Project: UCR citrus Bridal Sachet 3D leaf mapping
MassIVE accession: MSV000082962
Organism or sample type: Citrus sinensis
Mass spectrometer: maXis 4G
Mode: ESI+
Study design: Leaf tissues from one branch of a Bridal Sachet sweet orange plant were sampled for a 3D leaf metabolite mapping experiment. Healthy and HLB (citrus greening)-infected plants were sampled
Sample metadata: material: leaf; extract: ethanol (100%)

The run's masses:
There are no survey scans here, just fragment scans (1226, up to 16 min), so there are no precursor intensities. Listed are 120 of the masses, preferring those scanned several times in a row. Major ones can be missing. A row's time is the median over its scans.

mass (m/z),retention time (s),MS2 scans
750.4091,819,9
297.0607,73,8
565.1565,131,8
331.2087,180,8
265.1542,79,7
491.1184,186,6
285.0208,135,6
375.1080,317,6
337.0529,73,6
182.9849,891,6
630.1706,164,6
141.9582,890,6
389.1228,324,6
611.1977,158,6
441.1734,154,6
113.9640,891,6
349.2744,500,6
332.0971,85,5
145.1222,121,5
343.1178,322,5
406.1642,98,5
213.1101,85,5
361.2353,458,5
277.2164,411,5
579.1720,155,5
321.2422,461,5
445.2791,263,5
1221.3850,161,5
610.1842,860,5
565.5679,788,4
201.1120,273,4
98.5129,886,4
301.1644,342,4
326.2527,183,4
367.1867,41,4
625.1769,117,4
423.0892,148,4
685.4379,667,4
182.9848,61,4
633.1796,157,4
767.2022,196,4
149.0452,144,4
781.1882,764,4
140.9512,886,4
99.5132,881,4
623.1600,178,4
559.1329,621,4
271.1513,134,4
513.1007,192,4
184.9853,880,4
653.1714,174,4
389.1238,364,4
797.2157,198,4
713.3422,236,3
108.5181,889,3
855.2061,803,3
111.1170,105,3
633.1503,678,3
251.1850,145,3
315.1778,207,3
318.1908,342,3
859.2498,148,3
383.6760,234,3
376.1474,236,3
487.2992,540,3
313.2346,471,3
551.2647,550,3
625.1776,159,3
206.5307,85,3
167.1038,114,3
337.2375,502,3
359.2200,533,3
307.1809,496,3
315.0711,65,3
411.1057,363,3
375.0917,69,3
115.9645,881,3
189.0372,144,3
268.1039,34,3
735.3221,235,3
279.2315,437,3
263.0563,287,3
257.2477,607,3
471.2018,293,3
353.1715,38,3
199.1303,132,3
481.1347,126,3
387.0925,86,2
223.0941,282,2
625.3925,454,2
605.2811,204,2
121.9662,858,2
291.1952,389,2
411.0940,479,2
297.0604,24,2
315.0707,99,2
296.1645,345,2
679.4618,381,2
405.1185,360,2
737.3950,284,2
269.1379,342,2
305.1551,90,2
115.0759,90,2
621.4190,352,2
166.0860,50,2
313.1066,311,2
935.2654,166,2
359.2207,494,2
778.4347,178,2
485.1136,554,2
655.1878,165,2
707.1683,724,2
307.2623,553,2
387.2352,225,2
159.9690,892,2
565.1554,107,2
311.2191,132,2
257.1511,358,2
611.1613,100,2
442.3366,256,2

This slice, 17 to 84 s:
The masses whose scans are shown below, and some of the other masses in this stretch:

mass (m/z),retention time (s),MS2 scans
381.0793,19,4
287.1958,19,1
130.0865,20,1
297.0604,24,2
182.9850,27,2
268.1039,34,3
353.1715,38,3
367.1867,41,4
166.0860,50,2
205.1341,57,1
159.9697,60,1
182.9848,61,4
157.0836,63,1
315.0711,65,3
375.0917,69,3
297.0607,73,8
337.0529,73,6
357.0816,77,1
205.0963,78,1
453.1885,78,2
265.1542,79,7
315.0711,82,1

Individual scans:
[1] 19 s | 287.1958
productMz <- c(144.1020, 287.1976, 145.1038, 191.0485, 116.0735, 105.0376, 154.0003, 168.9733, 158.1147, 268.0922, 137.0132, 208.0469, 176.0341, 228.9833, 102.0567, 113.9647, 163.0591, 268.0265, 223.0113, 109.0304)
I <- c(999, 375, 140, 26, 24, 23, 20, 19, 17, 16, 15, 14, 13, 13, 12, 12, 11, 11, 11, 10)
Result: Best ion formula, uncertain: C14H27N2O4+. This scan alone may not settle the call. Confidence 0.79.
Fragment ions: 144.1020 C7H14NO2+; 287.1976 C14H27N2O4+ (precursor)

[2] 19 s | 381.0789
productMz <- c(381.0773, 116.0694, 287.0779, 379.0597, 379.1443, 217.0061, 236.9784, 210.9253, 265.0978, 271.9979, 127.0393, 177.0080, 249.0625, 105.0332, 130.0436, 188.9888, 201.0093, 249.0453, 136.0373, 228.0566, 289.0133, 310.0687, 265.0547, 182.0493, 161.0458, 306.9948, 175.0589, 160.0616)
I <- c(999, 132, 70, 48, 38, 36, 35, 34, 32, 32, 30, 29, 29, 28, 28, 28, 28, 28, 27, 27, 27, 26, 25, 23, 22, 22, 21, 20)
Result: Best ion formula, uncertain: C12H22KO11+. This ion alone may not settle the call.

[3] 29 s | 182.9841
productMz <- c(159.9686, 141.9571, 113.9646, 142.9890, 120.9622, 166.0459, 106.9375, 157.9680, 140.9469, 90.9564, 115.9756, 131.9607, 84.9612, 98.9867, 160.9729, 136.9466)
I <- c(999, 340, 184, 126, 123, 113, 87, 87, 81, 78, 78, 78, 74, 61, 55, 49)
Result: Likely inorganic or metal-containing ion. This scan alone may not settle the call. Confidence 0.78.

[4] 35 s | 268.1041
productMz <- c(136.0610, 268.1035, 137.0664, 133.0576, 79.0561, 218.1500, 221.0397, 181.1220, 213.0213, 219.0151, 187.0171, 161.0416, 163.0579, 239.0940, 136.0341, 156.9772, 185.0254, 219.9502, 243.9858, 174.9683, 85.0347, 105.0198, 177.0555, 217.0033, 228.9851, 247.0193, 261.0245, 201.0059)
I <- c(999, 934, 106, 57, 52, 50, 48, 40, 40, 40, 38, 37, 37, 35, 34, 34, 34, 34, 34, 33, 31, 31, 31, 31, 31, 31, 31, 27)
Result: Best ion formula, uncertain: C10H14N5O4+. Confidence 0.66.
Possible structures for C10H13N5O4 [M+H]+ (probability): Adenosine, Nc1ncnc2c1ncn2C1OC(CO)C(O)C1O 0.26; 2-(6-aminopurin-9-yl)-5-methoxyoxolane-3,4-diol, COC1OC(n2cnc3c(N)ncnc32)C(O)C1O 0.04; none of these 0.70
Fragment ions: 136.0610 C5H6N5+; 268.1035 C10H14N5O4+ (precursor)

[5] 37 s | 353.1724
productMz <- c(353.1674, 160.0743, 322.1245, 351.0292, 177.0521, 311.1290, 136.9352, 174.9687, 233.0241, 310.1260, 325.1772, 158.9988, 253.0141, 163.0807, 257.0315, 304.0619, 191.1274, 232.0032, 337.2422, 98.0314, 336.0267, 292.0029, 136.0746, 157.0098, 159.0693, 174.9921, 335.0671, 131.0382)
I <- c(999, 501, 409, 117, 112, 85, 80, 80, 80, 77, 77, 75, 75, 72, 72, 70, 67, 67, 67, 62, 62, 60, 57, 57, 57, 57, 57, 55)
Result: Best ion formula, uncertain: C17H25N2O6+. This scan alone may not settle the call.

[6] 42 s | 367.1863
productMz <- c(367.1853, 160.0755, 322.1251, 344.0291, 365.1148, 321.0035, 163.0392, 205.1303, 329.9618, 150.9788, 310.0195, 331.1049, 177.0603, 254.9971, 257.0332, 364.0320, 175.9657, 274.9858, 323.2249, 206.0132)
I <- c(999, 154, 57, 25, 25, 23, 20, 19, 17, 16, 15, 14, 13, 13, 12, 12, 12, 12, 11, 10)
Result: Likely formula C18H26N2O6 ([M+H]+, ion C18H27N2O6+). This scan alone may not settle the call. Confidence 0.93.
Possible structures for C18H26N2O6 [M+H]+ (probability): CN(C)CCc1c[nH]c2ccc(OC3OC(CO)C(O)C(O)C3O)cc12 0.48; CN(C)CCc1c[nH]c2cc(OC3OC(CO)C(O)C(O)C3O)ccc12 0.17; none of these 0.35
Fragment ions: 160.0755 C10H10NO+; 163.0392 C9H7O3+; 322.1251 C16H20NO6+ loss of C2H7N; 367.1853 C18H27N2O6+ (precursor)

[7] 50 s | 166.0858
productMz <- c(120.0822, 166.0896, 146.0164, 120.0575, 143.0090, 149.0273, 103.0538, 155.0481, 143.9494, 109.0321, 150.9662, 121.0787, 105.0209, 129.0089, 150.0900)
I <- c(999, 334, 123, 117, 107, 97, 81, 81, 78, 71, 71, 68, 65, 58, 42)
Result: The ion is C9H12NO2+.

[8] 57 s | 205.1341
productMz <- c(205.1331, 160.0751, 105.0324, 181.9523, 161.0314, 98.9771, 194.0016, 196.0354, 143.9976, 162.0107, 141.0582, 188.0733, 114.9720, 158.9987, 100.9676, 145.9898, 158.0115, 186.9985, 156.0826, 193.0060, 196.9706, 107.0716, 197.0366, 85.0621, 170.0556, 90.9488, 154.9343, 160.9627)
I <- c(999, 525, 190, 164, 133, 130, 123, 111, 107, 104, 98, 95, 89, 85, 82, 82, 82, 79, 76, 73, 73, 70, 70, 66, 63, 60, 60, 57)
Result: Best ion formula, uncertain: C12H17N2O+. This scan alone may not settle the call.

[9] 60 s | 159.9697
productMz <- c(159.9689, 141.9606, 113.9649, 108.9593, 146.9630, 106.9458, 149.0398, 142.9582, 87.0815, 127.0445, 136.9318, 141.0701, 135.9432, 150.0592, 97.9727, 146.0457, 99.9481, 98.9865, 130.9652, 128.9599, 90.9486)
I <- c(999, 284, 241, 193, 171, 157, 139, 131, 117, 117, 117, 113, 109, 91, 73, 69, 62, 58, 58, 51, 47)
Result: Best ion formula, uncertain: C4H2NO4S+. This spectrum alone may not be enough to confirm it.

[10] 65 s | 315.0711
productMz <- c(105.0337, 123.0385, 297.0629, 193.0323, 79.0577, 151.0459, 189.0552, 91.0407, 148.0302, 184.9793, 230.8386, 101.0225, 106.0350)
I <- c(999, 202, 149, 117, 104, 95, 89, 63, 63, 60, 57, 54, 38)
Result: The ion is C13H15O9+. This ion alone may not settle the call. Confidence 0.96.
Fragment ions: 101.0225 C4H5O3+; 105.0337 C7H5O+; 189.0552 C11H9O3+; 193.0323 C6H9O7+

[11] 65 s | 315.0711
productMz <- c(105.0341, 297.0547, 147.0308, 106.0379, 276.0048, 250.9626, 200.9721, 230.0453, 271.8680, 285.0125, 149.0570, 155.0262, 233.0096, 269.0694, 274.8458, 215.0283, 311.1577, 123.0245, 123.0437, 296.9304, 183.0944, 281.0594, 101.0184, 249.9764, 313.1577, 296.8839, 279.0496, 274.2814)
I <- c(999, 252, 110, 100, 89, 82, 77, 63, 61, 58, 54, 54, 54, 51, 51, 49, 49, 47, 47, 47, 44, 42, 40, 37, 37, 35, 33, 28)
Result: The ion is C13H15O9+. This ion alone may not settle the call. Confidence 0.95.
Fragment ions: 105.0341 C7H5O+; 123.0437 C7H7O2+

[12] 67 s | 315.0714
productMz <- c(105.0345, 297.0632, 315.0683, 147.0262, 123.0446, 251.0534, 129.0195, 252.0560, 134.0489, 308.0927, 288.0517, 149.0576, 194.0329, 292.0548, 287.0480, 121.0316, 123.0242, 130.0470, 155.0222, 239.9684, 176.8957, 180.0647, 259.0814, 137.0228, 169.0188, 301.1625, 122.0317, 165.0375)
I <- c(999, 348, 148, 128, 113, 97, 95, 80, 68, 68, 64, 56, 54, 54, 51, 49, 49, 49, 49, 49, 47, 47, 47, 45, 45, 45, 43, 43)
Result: [M+H]+ of C13H14O9; best candidate, uncertain: 2-benzoyloxy-3,4,5-trihydroxyhexanedioic acid, O=C(OC(C(=O)O)C(O)C(O)C(O)C(=O)O)c1ccccc1. This scan alone may not settle the call. Confidence 0.59.
Possible structures for C13H14O9 [M+H]+ (probability): 2-benzoyloxy-3,4,5-trihydroxyhexanedioic acid, O=C(OC(C(=O)O)C(O)C(O)C(O)C(=O)O)c1ccccc1 0.59; none of these 0.41
Fragment ions: 105.0345 C7H5O+; 123.0446 C7H7O2+; 137.0228 C7H5O3+; 149.0576 C9H9O2+; 165.0375 C5H9O6+; 251.0534 C12H11O6+ loss of CH2O2 + H2O; 259.0814 C11H15O7+ loss of C2O2; 315.0683 C13H15O9+ (precursor)

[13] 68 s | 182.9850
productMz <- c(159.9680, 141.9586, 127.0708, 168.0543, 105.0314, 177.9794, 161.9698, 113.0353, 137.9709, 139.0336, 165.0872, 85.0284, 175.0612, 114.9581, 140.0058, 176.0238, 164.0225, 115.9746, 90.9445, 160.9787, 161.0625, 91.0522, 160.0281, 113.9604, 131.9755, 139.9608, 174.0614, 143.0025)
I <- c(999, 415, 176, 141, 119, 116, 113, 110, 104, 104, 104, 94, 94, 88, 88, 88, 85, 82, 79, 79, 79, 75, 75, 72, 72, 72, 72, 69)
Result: Likely inorganic or metal-containing ion. This scan alone may not settle the call. Confidence 0.78.

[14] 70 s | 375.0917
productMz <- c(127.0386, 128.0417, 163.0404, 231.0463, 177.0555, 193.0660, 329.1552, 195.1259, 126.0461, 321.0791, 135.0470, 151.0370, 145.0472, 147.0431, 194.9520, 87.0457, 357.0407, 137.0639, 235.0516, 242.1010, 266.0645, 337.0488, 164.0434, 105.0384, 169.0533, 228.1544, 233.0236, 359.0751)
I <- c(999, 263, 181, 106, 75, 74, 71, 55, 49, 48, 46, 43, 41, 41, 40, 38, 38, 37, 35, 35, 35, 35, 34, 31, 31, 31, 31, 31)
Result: Likely formula C15H18O11 ([M+H]+, ion C15H19O11+). This scan alone may not settle the call. Confidence 0.92.
Possible structures for C15H18O11 [M+H]+ (probability): Cc1occc(=O)c1OC1OC(COC(=O)CC(=O)O)C(O)C(O)C1O (in silico) 0.18; none of these 0.82
Fragment ions: 127.0386 C6H7O3+; 147.0431 C9H7O2+; 151.0370 C8H7O3+; 177.0555 C10H9O3+; 321.0791 C12H17O10+ loss of C3H2O

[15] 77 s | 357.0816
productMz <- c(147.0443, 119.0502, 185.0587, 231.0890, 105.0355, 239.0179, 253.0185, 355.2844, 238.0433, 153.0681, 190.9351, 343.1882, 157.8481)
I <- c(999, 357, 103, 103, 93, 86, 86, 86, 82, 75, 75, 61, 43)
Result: Formula candidates: C19H18ClN2OS+ 0.35; C12H19N2NaO7P+ 0.11.

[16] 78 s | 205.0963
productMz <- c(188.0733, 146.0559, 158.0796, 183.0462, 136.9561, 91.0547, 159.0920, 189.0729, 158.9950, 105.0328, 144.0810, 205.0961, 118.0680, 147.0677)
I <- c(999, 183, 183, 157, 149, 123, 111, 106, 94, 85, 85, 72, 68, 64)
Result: The ion is C11H13N2O2+. This scan alone may not settle the call.

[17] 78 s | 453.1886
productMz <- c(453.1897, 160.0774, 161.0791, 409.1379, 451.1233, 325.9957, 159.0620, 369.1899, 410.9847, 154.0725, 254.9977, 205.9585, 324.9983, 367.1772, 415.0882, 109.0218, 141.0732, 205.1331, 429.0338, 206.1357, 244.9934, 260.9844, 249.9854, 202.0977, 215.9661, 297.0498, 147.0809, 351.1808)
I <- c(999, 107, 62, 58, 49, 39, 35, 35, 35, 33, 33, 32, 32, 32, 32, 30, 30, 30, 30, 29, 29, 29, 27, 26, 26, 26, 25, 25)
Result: The ion is C21H29N2O9+. This scan alone may not settle the call.

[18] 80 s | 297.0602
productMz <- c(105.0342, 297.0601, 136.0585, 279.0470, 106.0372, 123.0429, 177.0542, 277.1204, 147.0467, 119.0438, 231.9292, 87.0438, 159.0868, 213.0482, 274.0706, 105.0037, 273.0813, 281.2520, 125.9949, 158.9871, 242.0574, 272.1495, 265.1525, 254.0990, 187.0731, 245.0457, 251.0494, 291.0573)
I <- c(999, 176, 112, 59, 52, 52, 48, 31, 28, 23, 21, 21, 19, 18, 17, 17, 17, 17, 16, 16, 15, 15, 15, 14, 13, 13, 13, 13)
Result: The ion is C13H13O8+. This ion alone may not settle the call. Confidence 0.94.
Fragment ions: 105.0342 C7H5O+; 123.0429 C7H7O2+; 177.0542 C10H9O3+; 279.0470 C13H11O7+ loss of H2O; 297.0601 C13H13O8+ (precursor)

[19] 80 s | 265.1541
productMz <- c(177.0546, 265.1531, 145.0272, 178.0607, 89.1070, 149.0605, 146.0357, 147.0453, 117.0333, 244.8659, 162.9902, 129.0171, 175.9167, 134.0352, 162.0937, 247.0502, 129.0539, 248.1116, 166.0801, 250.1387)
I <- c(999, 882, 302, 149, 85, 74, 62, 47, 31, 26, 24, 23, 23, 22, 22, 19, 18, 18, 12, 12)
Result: Tentative: Feruloylputrescine (C14H20N2O3, [M+H]+), COc1cc(C=CC(=O)NCCCCN)ccc1O, or a close isomer. Belongs to Phenylpropanoids and polyketides / Cinnamic acids and derivatives.
Fragment ions: 89.1070 C4H13N2+; 117.0333 C8H5O+; 145.0272 C9H5O2+; 149.0605 C9H9O2+; 177.0546 C10H9O3+ loss of C4H12N2; 265.1531 C14H21N2O3+ (precursor)

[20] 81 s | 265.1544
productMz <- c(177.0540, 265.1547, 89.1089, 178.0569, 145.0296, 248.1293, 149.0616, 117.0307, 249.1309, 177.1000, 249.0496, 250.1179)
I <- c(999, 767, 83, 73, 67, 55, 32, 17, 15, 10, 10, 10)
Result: Tentatively Feruloylputrescine, COc1cc(C=CC(=O)NCCCCN)ccc1O or a related isomer (C14H20N2O3, [M+H]+). This scan alone may not settle the call. Confidence 0.54.
Possible structures for C14H20N2O3 [M+H]+ (probability): Feruloylputrescine, COc1cc(C=CC(=O)NCCCCN)ccc1O 0.34; COc1ccc(C=CC(=O)NCCCCN)cc1O 0.05; none of these 0.61
Fragment ions: 177.0540 C10H9O3+ loss of C4H12N2; 248.1293 C14H18NO3+ loss of NH3; 265.1547 C14H21N2O3+ (precursor)

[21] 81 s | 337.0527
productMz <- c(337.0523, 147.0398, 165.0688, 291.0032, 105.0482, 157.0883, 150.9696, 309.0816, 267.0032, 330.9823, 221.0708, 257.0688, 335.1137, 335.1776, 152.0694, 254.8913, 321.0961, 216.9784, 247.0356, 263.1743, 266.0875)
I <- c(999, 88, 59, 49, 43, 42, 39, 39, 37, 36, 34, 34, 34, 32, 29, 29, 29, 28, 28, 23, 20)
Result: The ion is C13H14NaO9+. This ion alone may not settle the call.

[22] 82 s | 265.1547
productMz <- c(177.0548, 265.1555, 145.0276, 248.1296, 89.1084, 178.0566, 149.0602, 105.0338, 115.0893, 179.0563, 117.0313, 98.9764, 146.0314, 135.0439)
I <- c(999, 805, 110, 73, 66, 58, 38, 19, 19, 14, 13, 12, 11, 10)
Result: [M+H]+, C14H20N2O3, COc1cc(C=CC(=O)NCCCCN)ccc1O, Feruloylputrescine [level 2]. Class: Phenylpropanoids and polyketides / Cinnamic acids and derivatives.
Fragment ions: 89.1084 C4H13N2+; 145.0276 C9H5O2+; 177.0548 C10H9O3+ feruloyl acylium; 265.1555 C14H21N2O3+ (precursor)

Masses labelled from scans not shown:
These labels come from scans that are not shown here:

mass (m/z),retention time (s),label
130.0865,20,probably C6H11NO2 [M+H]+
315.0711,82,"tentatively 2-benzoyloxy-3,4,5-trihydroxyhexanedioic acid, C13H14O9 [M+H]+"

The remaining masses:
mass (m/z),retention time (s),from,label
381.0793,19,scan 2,tentatively C12H22KO11+
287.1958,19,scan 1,tentatively C14H27N2O4+
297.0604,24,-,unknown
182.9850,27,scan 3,probably an inorganic or metal-containing ion
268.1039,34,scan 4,tentatively C10H14N5O4+
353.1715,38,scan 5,tentatively C17H25N2O6+
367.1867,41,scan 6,probably C18H26N2O6 [M+H]+
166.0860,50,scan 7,probably C9H12NO2+
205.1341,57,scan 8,tentatively C12H17N2O+
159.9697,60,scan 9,tentatively C4H2NO4S+
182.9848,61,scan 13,probably an inorganic or metal-containing ion
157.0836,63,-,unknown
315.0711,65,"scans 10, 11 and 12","tentatively 2-benzoyloxy-3,4,5-trihydroxyhexanedioic acid, C13H14O9 [M+H]+"
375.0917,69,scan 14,probably C15H18O11 [M+H]+
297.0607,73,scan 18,probably C13H13O8+
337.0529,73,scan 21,probably C13H14NaO9+
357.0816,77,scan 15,unknown
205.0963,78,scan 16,probably C11H13N2O2+
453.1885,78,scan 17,probably C21H29N2O9+
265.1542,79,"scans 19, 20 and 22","putatively Feruloylputrescine, C14H20N2O3 [M+H]+"